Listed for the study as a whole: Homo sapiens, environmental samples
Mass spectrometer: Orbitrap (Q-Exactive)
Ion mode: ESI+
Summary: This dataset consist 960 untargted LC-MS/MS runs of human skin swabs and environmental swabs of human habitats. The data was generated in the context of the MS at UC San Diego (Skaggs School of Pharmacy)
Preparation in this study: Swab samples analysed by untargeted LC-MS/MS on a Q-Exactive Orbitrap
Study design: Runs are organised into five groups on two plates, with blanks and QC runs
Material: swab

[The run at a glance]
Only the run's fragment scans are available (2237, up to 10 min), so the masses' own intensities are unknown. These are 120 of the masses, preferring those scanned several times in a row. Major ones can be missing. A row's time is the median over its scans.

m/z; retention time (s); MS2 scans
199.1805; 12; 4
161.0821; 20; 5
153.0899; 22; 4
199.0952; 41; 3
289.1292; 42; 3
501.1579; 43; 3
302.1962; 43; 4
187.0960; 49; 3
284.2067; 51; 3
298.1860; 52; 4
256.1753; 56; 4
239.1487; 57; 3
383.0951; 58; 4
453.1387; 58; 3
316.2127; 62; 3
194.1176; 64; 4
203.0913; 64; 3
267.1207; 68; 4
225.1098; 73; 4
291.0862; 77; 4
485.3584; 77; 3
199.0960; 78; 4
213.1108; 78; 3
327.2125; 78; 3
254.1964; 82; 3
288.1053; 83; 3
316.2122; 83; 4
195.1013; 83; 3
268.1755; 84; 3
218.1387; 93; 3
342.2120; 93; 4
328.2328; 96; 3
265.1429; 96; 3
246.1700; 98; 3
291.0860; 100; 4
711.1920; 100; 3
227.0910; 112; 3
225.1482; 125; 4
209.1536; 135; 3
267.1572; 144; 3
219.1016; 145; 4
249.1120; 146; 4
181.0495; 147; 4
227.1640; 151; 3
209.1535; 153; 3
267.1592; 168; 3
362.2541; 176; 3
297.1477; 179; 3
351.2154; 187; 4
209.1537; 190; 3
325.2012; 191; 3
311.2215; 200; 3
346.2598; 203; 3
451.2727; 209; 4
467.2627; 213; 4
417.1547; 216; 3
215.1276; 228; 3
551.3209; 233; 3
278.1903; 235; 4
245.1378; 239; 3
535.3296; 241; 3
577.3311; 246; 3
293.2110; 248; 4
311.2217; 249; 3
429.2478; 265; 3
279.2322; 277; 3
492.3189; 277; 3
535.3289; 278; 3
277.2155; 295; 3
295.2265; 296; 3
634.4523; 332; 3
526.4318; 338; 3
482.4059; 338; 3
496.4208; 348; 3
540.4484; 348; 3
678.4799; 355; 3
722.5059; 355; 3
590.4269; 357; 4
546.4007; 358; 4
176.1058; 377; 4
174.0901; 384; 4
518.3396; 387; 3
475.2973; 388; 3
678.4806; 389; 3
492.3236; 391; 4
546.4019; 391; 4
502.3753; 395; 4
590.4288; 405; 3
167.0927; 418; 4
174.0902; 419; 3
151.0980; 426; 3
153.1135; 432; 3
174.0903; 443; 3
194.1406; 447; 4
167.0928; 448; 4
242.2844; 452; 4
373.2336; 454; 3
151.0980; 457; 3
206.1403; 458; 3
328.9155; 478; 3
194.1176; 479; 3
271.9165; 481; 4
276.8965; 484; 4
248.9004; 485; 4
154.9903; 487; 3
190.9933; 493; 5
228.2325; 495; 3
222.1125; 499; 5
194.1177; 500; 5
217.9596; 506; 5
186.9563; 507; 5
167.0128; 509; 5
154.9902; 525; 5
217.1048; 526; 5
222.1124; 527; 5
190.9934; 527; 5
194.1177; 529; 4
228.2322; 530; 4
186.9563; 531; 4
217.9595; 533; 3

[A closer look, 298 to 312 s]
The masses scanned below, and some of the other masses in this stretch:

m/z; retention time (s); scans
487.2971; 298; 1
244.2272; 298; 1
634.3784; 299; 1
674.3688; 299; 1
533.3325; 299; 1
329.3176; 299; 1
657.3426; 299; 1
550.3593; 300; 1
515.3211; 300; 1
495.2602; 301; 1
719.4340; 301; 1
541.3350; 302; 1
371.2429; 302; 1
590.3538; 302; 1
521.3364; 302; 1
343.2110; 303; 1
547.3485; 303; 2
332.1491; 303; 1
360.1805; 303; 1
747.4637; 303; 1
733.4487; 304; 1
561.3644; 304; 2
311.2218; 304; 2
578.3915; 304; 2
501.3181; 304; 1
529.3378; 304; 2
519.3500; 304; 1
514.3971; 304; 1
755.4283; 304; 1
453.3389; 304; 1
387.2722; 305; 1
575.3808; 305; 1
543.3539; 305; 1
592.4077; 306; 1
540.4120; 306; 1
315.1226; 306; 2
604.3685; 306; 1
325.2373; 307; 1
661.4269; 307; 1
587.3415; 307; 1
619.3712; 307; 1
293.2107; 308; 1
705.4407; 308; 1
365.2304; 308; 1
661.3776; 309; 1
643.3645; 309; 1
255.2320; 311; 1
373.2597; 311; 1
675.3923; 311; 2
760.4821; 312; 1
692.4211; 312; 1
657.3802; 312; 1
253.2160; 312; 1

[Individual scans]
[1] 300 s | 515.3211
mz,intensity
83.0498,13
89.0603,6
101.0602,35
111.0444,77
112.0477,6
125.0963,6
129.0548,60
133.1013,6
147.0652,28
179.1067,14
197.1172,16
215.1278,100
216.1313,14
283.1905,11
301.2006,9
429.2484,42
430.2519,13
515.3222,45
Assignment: Ion C27H47O9+, likely [M+H]+ of C27H46O9; structure open. This scan alone may not settle the call. Confidence 0.72.
Annotated peaks:
  83.0498 C5H7O+
  89.0603 C4H9O2+
  101.0602 C5H9O2+
  111.0444 C6H7O2+
  129.0548 C6H9O3+
  147.0652 C6H11O4+
  179.1067 C11H15O2+
  197.1172 C11H17O3+
  215.1278 C11H19O4+
  283.1905 C16H27O4+
  301.2006 C16H29O5+
  429.2484 C22H37O8+
  515.3222 C27H47O9+ precursor

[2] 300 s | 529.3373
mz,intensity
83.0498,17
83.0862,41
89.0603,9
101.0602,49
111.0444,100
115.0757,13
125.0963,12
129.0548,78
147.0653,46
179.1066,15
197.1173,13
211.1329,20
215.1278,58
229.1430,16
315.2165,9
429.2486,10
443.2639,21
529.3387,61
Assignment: Candidate ion formulas, none certain: C28H49O9+ 0.79. The first would be C28H48O9 as [M+H]+. Under C28H49O9+: peaks explained: 443.2639 C23H39O8+, 429.2486 C22H37O8+, 315.2165 C17H31O5+, 229.1430 C12H21O4+, 215.1278 C11H19O4+, 211.1329 C12H19O3+, 197.1173 C11H17O3+, 179.1066 C11H15O2+, 147.0653 C6H11O4+, 129.0548 C6H9O3+, 115.0757 C6H11O2+, 111.0444 C6H7O2+, 101.0602 C5H9O2+, 89.0603 C4H9O2+, 83.0862 C6H11+, 83.0498 C5H7O+.

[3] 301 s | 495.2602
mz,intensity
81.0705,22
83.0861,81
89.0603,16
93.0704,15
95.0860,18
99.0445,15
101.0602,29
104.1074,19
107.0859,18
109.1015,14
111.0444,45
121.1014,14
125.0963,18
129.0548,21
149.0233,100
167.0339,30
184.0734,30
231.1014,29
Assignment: Ion C26H39O9+, likely [M+H]+ of C26H38O9; structure open. Confidence 0.83.
Chance of each structure for C26H38O9 [M+H]+:
  O=C(O)CCCCC(=O)OCCCCCCOC(=O)c1ccc(C(=O)OCCCCCCO)cc1 0.13
  none of these 0.87
Annotated peaks:
  81.0705 C6H9+
  83.0861 C6H11+
  89.0603 C4H9O2+
  93.0704 C7H9+
  95.0860 C7H11+
  99.0445 C5H7O2+
  101.0602 C5H9O2+
  107.0859 C8H11+
  109.1015 C8H13+
  111.0444 C6H7O2+
  121.1014 C9H13+
  129.0548 C6H9O3+
  149.0233 C8H5O3+
  167.0339 C8H7O4+
  231.1014 C14H15O3+

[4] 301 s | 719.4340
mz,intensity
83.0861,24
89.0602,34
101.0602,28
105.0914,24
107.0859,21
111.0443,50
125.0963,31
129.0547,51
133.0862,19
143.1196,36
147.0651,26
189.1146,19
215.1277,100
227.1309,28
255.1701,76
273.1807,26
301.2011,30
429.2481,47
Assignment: Small ions: 129.0547 C6H9O3+, 111.0443 C6H7O2+, 107.0859 C8H11+, 105.0914 C5H13O2+, 101.0602 C5H9O2+, 89.0602 C4H9O2+, 83.0861 C6H11+. Commonly read as 89.0602 (polyethylene glycol unit), though other structures fit.

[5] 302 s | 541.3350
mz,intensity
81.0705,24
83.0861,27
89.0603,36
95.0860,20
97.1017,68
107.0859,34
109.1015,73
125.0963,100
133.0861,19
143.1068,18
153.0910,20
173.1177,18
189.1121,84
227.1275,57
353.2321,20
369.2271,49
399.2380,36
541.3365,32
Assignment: Best ion formula, uncertain: C27H50NaO9+. This spectrum alone may not be enough to confirm it. Confidence 0.70.
Chance of each structure for C27H50O9 [M+Na]+:
  CCCCCCCCC(CC(=O)O)OC(=O)CC(CCCCCCC)OC1OC(C)C(O)C(O)C1O (in silico) 0.09
  CCCCCCCC(CC(=O)OC)OC(=O)CC(CCCCCCC)OC1OC(C)C(O)C(O)C1O (in silico) 0.03
  none of these 0.88
Annotated peaks:
  81.0705 C6H9+
  83.0861 C6H11+
  89.0603 C4H9O2+
  95.0860 C7H11+
  97.1017 C7H13+
  107.0859 C8H11+
  109.1015 C8H13+
  143.1068 C8H15O2+
  153.0910 C9H13O2+
  173.1177 C9H17O3+
  189.1121 C9H17O4+
  227.1275 C12H19O4+
  353.2321 C20H33O5+
  369.2271 C20H33O6+
  399.2380 C21H35O7+
  541.3365 C27H50NaO9+ precursor

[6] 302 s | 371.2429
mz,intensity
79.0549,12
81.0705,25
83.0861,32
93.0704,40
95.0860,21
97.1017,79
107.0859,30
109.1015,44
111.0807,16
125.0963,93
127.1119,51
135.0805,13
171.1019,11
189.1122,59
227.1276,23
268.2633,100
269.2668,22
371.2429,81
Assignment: Ion C20H35O6+, likely [M+H]+ of C20H34O6; structure open. Confidence 0.82.
Annotated peaks:
  79.0549 C6H7+
  81.0705 C6H9+
  83.0861 C6H11+
  93.0704 C7H9+
  95.0860 C7H11+
  97.1017 C7H13+
  107.0859 C8H11+
  109.1015 C8H13+
  111.0807 C7H11O+
  127.1119 C8H15O+
  171.1019 C9H15O3+
  189.1122 C9H17O4+
  227.1276 C12H19O4+
  371.2429 C20H35O6+ precursor

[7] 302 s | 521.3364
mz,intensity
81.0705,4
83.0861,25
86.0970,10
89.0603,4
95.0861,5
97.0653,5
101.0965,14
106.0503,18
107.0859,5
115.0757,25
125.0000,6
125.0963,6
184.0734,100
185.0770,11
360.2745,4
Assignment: Small ions: 115.0757 C6H11O2+, 107.0859 C8H11+, 106.0503 C3H8NO3+, 101.0965 C6H13O+, 86.0970 C5H12N+, 83.0861 C6H11+.

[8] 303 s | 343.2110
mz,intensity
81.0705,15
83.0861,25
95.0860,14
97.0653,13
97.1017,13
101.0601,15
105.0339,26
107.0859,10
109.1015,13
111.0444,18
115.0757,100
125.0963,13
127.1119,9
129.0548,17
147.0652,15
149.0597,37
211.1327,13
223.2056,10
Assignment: Best ion formula, uncertain: C18H31O6+. Confidence 0.65.
Annotated peaks:
  81.0705 C6H9+
  83.0861 C6H11+
  95.0860 C7H11+
  97.0653 C6H9O+
  97.1017 C7H13+
  101.0601 C5H9O2+
  105.0339 C7H5O+
  107.0859 C8H11+
  109.1015 C8H13+
  111.0444 C6H7O2+
  115.0757 C6H11O2+
  127.1119 C8H15O+
  129.0548 C6H9O3+
  147.0652 C6H11O4+
  149.0597 C9H9O2+
  211.1327 C12H19O3+
  223.2056 C15H27O+

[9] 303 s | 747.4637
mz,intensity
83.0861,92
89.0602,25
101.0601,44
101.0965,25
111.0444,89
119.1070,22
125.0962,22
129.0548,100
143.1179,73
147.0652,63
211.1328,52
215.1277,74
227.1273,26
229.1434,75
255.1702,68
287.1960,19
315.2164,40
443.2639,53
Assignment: Candidate ion formulas, none certain: C37H67N2O13+ 0.25. Small ions: 143.1179 C7H15N2O+, 129.0548 C6H9O3+, 119.1070 C6H15O2+, 111.0444 C6H7O2+, 101.0965 C6H13O+, 101.0601 C5H9O2+, 89.0602 C4H9O2+, 83.0861 C6H11+. Commonly read as 89.0602 (polyethylene glycol unit), though other structures fit.

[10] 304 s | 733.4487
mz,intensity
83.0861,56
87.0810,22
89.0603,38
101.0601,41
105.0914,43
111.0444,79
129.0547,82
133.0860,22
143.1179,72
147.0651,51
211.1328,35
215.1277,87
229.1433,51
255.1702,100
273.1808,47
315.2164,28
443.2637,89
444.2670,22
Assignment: Candidate ion formulas, none certain: C36H65N2O13+ 0.41. Small ions: 143.1179 C7H15N2O+, 129.0547 C6H9O3+, 111.0444 C6H7O2+, 105.0914 C5H13O2+, 101.0601 C5H9O2+, 89.0603 C4H9O2+, 87.0810 C5H11O+, 83.0861 C6H11+. Commonly read as 89.0603 (polyethylene glycol unit), though other structures fit.

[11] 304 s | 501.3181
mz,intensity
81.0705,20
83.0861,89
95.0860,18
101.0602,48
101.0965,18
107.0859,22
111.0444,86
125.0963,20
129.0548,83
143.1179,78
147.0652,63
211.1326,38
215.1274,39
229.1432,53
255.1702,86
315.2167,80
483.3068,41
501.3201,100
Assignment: Candidate ion formulas, none certain: C25H45N2O8+ 0.31. Precursor loses H2O to 483.3068. Small ions: 143.1179 C7H15N2O+, 129.0548 C6H9O3+, 111.0444 C6H7O2+, 107.0859 C8H11+, 101.0965 C6H13O+, 101.0602 C5H9O2+, 95.0860 C7H11+, 83.0861 C6H11+, 81.0705 C6H9+.

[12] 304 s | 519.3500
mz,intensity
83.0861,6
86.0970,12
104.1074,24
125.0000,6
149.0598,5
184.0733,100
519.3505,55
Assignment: Small ions: 104.1074 C5H14NO+, 86.0970 C5H12N+, 83.0861 C6H11+. Commonly read as 104.1074 (choline), though other structures fit.

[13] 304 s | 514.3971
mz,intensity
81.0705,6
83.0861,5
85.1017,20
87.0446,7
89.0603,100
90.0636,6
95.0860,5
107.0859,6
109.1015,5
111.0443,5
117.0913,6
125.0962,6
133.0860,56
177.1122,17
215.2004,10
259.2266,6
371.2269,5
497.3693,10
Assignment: Tentatively CCCCCCCCCOCCOCCOCCOCCOCCOCCOCCOCCO (C25H52O9, [M+NH4]+). Confidence 0.61.
Chance of each structure for C25H52O9 [M+NH4]+:
  CCCCCCCCCOCCOCCOCCOCCOCCOCCOCCOCCO 0.61
  none of these 0.39
Annotated peaks:
  81.0705 C6H9+
  83.0861 C6H11+
  85.1017 C6H13+
  87.0446 C4H7O2+
  89.0603 C4H9O2+
  95.0860 C7H11+
  107.0859 C8H11+
  109.1015 C8H13+
  111.0443 C6H7O2+
  117.0913 C6H13O2+
  177.1122 C8H17O4+
  215.2004 C13H27O2+
  259.2266 C15H31O3+
  371.2269 C16H35O9+
  497.3693 C25H53O9+

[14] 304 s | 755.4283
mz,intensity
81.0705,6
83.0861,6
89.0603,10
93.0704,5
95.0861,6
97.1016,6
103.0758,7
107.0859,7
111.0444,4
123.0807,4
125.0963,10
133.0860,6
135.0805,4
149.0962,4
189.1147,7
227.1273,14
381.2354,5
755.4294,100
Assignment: Small ions: 149.0962 C10H13O+, 111.0444 C6H7O2+, 107.0859 C8H11+, 103.0758 C5H11O2+, 97.1016 C7H13+, 95.0861 C7H11+, 93.0704 C7H9+, 89.0603 C4H9O2+, 83.0861 C6H11+, 81.0705 C6H9+. Commonly read as 89.0603 (polyethylene glycol unit), though other structures fit.

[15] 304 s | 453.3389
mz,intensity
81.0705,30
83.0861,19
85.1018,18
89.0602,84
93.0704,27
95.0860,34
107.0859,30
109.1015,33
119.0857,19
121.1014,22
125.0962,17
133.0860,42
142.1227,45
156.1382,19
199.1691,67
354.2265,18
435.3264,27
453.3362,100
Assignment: Small ions: 142.1227 C8H16NO+, 121.1014 C9H13+, 119.0857 C9H11+, 109.1015 C8H13+, 107.0859 C8H11+, 95.0860 C7H11+, 93.0704 C7H9+, 89.0602 C4H9O2+, 85.1018 C6H13+, 83.0861 C6H11+, 81.0705 C6H9+. Commonly read as 89.0602 (polyethylene glycol unit), though other structures fit.

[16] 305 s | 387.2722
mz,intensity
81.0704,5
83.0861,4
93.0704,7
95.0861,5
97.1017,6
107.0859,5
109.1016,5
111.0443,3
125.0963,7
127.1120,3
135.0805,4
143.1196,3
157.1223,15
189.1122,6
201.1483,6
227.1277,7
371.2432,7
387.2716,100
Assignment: Candidate ion formulas, none certain: C21H39O6+ 0.40. Small ions: 157.1223 C9H17O2+, 127.1120 C8H15O+, 111.0443 C6H7O2+, 109.1016 C8H13+, 107.0859 C8H11+, 97.1017 C7H13+, 95.0861 C7H11+, 93.0704 C7H9+, 83.0861 C6H11+, 81.0704 C6H9+.

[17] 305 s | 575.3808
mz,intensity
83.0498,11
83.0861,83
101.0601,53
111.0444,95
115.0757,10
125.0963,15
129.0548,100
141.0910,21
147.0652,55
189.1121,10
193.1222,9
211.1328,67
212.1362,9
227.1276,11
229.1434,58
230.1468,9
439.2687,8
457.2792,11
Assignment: Candidate ion formulas, none certain: C30H55O10+ 0.14; C31H51N4O6+ 0.08. Small ions: 141.0910 C8H13O2+, 129.0548 C6H9O3+, 115.0757 C6H11O2+, 111.0444 C6H7O2+, 101.0601 C5H9O2+, 83.0861 C6H11+, 83.0498 C5H7O+.

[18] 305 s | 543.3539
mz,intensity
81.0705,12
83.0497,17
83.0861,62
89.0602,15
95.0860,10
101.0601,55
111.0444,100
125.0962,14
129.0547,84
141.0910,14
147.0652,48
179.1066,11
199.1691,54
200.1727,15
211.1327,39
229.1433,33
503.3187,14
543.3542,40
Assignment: Candidate ion formulas, none certain: C29H51O9+ 0.25. Small ions: 141.0910 C8H13O2+, 129.0547 C6H9O3+, 111.0444 C6H7O2+, 101.0601 C5H9O2+, 95.0860 C7H11+, 89.0602 C4H9O2+, 83.0861 C6H11+, 83.0497 C5H7O+, 81.0705 C6H9+.

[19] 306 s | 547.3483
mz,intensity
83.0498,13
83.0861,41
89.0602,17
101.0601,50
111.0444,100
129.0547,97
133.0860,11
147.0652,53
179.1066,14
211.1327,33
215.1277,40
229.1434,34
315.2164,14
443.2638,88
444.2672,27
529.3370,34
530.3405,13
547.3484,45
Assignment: Candidate ion formulas, none certain: C28H51O10+ 0.75; C29H47N4O6+ 0.24. The first would be C28H50O10 as [M+H]+. Under C28H51O10+: peaks explained: 529.3370 C28H49O9+, 443.2638 C23H39O8+, 315.2164 C17H31O5+, 229.1434 C12H21O4+, 215.1277 C11H19O4+, 211.1327 C12H19O3+, 179.1066 C11H15O2+, 147.0652 C6H11O4+, 129.0547 C6H9O3+, 111.0444 C6H7O2+, 101.0601 C5H9O2+, 89.0602 C4H9O2+, 83.0861 C6H11+, 83.0498 C5H7O+. Precursor loses H2O to 529.3370.

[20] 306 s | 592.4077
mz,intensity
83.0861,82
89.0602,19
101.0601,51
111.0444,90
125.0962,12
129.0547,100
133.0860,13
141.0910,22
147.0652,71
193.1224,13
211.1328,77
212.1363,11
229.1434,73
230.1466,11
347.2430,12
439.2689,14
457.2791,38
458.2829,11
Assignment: Small ions: 141.0910 C8H13O2+, 129.0547 C6H9O3+, 111.0444 C6H7O2+, 101.0601 C5H9O2+, 89.0602 C4H9O2+, 83.0861 C6H11+. Commonly read as 89.0602 (polyethylene glycol unit), though other structures fit.

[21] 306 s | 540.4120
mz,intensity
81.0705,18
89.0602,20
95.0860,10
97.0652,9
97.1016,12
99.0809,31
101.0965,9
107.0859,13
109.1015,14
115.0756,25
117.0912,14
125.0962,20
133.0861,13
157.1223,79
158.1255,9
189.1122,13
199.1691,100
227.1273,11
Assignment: Best ion formula, uncertain: C27H58NO9+. Another ion of the same compound would help confirm this. Confidence 0.55.
Annotated peaks:
  81.0705 C6H9+
  89.0602 C4H9O2+
  95.0860 C7H11+
  97.0652 C6H9O+
  97.1016 C7H13+
  99.0809 C6H11O+
  101.0965 C6H13O+
  107.0859 C8H11+
  109.1015 C8H13+
  115.0756 C6H11O2+
  117.0912 C6H13O2+
  157.1223 C9H17O2+
  189.1122 C9H17O4+
  199.1691 C12H23O2+
  227.1273 C12H19O4+

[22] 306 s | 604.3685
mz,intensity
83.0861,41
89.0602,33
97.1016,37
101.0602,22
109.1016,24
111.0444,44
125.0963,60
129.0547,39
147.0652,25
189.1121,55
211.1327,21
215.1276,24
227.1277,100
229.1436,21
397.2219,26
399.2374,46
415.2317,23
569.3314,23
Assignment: Best ion formula, uncertain: C30H54NO11+.
Annotated peaks:
  83.0861 C6H11+
  89.0602 C4H9O2+
  97.1016 C7H13+
  101.0602 C5H9O2+
  109.1016 C8H13+
  111.0444 C6H7O2+
  129.0547 C6H9O3+
  147.0652 C6H11O4+
  189.1121 C9H17O4+
  211.1327 C12H19O3+
  215.1276 C11H19O4+
  227.1277 C12H19O4+
  229.1436 C12H21O4+
  397.2219 C21H33O7+
  399.2374 C21H35O7+
  415.2317 C21H35O8+
  569.3314 C30H49O10+

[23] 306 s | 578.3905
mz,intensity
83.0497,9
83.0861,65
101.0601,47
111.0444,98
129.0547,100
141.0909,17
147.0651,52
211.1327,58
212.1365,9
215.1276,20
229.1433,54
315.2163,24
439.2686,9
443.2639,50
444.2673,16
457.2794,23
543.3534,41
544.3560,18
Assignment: Precursor loses H2O + NH3 to 543.3534. Small ions: 129.0547 C6H9O3+, 111.0444 C6H7O2+, 101.0601 C5H9O2+, 83.0861 C6H11+, 83.0497 C5H7O+.

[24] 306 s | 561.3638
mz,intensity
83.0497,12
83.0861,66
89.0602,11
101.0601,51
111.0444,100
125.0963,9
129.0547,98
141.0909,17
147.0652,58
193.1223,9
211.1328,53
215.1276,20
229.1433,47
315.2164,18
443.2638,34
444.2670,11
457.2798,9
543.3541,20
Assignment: Candidate ion formulas, none certain: C29H53O10+ 0.72; C30H49N4O6+ 0.24. The first would be C29H52O10 as [M+H]+. Under C29H53O10+: fragments: 543.3541 C29H51O9+, 457.2798 C24H41O8+, 443.2638 C23H39O8+, 315.2164 C17H31O5+, 229.1433 C12H21O4+, 215.1276 C11H19O4+, 211.1328 C12H19O3+, 193.1223 C12H17O2+, 147.0652 C6H11O4+, 141.0909 C8H13O2+, 129.0547 C6H9O3+, 111.0444 C6H7O2+, 101.0601 C5H9O2+, 89.0602 C4H9O2+, 83.0861 C6H11+, 83.0497 C5H7O+. Precursor loses H2O to 543.3541.

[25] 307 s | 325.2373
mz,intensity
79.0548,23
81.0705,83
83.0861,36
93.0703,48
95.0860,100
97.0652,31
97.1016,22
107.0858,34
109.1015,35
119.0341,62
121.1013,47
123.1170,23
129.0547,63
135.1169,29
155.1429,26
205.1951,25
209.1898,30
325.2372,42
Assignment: A weak lead: MG 16:3, C19H32O4, [M+H]+. Confidence 0.51.
Annotated peaks:
  79.0548 C6H7+
  81.0705 C6H9+
  83.0861 C6H11+
  93.0703 C7H9+
  95.0860 C7H11+
  97.0652 C6H9O+
  97.1016 C7H13+
  107.0858 C8H11+
  109.1015 C8H13+
  119.0341 C4H7O4+
  121.1013 C9H13+
  123.1170 C9H15+
  129.0547 C6H9O3+
  135.1169 C10H15+
  155.1429 C10H19O+
  205.1951 C15H25+
  209.1898 C14H25O+
  325.2372 C19H33O4+ precursor

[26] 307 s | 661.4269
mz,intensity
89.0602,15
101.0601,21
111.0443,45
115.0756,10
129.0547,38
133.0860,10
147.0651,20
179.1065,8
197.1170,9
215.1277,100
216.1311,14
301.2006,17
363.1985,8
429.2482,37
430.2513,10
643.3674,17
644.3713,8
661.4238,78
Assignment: Small ions: 129.0547 C6H9O3+, 115.0756 C6H11O2+, 111.0443 C6H7O2+, 101.0601 C5H9O2+, 89.0602 C4H9O2+.

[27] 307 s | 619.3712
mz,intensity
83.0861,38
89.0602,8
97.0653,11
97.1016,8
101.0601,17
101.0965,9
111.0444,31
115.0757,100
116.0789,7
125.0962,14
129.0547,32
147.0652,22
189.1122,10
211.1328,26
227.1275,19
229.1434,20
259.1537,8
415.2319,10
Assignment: Candidate ion formulas, none certain: C31H55O12+ 0.14. Small ions: 129.0547 C6H9O3+, 115.0757 C6H11O2+, 111.0444 C6H7O2+, 101.0965 C6H13O+, 101.0601 C5H9O2+, 97.1016 C7H13+, 97.0653 C6H9O+, 89.0602 C4H9O2+, 83.0861 C6H11+.

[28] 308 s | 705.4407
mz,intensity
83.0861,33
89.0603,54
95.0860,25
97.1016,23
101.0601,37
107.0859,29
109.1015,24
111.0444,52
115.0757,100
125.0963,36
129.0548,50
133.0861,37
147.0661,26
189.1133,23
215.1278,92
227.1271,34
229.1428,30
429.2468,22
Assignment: Small ions: 129.0548 C6H9O3+, 115.0757 C6H11O2+, 111.0444 C6H7O2+, 109.1015 C8H13+, 107.0859 C8H11+, 101.0601 C5H9O2+, 97.1016 C7H13+, 95.0860 C7H11+, 89.0603 C4H9O2+, 83.0861 C6H11+. Commonly read as 89.0603 (polyethylene glycol unit), though other structures fit.

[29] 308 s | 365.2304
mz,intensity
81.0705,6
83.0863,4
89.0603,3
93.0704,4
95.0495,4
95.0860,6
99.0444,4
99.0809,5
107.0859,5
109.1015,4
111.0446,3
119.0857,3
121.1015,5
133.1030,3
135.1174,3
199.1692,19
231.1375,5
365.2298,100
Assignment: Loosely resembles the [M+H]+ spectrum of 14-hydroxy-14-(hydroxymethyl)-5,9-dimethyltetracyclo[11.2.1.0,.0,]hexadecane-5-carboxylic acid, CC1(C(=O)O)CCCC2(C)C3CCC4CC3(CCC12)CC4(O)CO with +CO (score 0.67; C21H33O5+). Candidate ion formulas, none certain: C21H33O5+ 0.43. Small ions: 135.1174 C10H15+, 121.1015 C9H13+, 119.0857 C9H11+, 111.0446 C6H7O2+, 109.1015 C8H13+, 107.0859 C8H11+, 99.0809 C6H11O+, 99.0444 C5H7O2+, 95.0860 C7H11+, 95.0495 C6H7O+, 93.0704 C7H9+, 89.0603 C4H9O2+, 83.0863 C6H11+, 81.0705 C6H9+. Commonly read as 89.0603 (polyethylene glycol unit), though other structures fit.

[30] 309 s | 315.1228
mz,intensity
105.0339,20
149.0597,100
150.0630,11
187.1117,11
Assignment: [M+H]+ of C18H18O5; probably Diethylene glycol dibenzoate, O=C(OCCOCCOC(=O)c1ccccc1)c1ccccc1 or a near isomer. Confidence 0.88.
Chance of each structure for C18H18O5 [M+H]+:
  Diethylene glycol dibenzoate, O=C(OCCOCCOC(=O)c1ccccc1)c1ccccc1 0.42
  none of these 0.58
Annotated peaks:
  105.0339 C7H5O+
  149.0597 C9H9O2+
  187.1117 C13H15O+

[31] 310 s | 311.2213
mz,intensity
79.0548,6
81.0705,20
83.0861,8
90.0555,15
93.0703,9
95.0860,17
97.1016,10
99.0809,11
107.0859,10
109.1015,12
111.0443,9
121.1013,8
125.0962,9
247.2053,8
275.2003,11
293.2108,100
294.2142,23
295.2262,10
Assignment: Ion C18H31O4+, likely [M+H]+ of C18H30O4; structure open. Confidence 0.71.
Annotated peaks:
  79.0548 C6H7+
  81.0705 C6H9+
  83.0861 C6H11+
  93.0703 C7H9+
  95.0860 C7H11+
  97.1016 C7H13+
  99.0809 C6H11O+
  107.0859 C8H11+
  109.1015 C8H13+
  111.0443 C6H7O2+
  121.1013 C9H13+
  247.2053 C17H27O+
  275.2003 C18H27O2+
  293.2108 C18H29O3+

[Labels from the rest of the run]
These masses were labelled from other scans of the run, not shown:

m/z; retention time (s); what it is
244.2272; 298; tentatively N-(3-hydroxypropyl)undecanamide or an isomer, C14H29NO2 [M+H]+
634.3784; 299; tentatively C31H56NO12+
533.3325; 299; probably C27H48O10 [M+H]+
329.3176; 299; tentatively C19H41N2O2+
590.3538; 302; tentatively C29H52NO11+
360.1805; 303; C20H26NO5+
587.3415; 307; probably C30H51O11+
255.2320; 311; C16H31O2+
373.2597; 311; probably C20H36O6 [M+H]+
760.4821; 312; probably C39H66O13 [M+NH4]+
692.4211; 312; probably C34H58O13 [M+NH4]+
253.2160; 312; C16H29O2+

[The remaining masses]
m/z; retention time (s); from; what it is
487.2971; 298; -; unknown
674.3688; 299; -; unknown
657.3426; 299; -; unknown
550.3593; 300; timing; probably [M+NH4]+ of the molecule that gives 533.3325 (C27H48O10)
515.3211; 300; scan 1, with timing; probably [M+H-H2O]+ of the molecule that gives 533.3325 (C27H48O10)
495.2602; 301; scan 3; probably C26H38O9 [M+H]+
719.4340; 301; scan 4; unknown
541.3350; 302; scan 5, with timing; tentatively C27H50NaO9+, though it may just be [M+2Na-H]+ of the molecule that gives 514.3971 (tentatively CCCCCCCCCOCCOCCOCCOCCOCCOCCOCCOCCO), usually a lab contaminant
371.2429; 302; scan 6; probably C20H34O6 [M+H]+
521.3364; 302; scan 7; unknown
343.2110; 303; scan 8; tentatively C18H31O6+
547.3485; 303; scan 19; unknown
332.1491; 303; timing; probably [M+NH4]+ of the molecule that gives 315.1226 (likely Diethylene glycol dibenzoate or an isomer), usually a lab contaminant
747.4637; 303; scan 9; unknown
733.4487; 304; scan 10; unknown
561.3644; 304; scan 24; unknown
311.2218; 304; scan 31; probably C18H30O4 [M+H]+
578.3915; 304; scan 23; unknown
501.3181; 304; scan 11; unknown
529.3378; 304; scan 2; unknown
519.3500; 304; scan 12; unknown
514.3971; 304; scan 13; tentatively CCCCCCCCCOCCOCCOCCOCCOCCOCCOCCOCCO, C25H52O9 [M+NH4]+, usually a lab contaminant
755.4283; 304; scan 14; unknown
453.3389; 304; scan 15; unknown
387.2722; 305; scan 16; unknown
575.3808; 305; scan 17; unknown
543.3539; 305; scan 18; unknown
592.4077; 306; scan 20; unknown
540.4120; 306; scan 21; tentatively C27H58NO9+
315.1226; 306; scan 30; likely Diethylene glycol dibenzoate or an isomer, C18H18O5 [M+H]+, usually a lab contaminant
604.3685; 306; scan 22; tentatively C30H54NO11+
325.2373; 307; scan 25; tentatively MG 16:3, C19H32O4 [M+H]+
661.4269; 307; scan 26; unknown
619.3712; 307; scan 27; unknown
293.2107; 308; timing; probably [M+H-H2O]+ of the molecule that gives 311.2218 (C18H30O4)
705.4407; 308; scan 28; unknown
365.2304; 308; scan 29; unknown
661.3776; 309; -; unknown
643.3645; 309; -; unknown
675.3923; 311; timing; probably [M+H]+ of the molecule that gives 692.4211 (C34H58O13)
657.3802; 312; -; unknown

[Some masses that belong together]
- At 299 s, 3 masses probably come from one molecule, C27H48O10: 533.3325 [M+H]+, 550.3593 [M+NH4]+ and 515.3211 [M+H-H2O]+.
- At 304 s, 2 masses probably come from one molecule, C18H30O4: 311.2218 [M+H]+ and 293.2107 [M+H-H2O]+.
- At 306 s, 2 masses probably come from one molecule, likely Diethylene glycol dibenzoate or an isomer (C18H18O5), usually a lab contaminant: 315.1226 [M+H]+ and 332.1491 [M+NH4]+.
- At 312 s, 2 masses probably come from one molecule, C34H58O13: 692.4211 [M+NH4]+ and 675.3923 [M+H]+.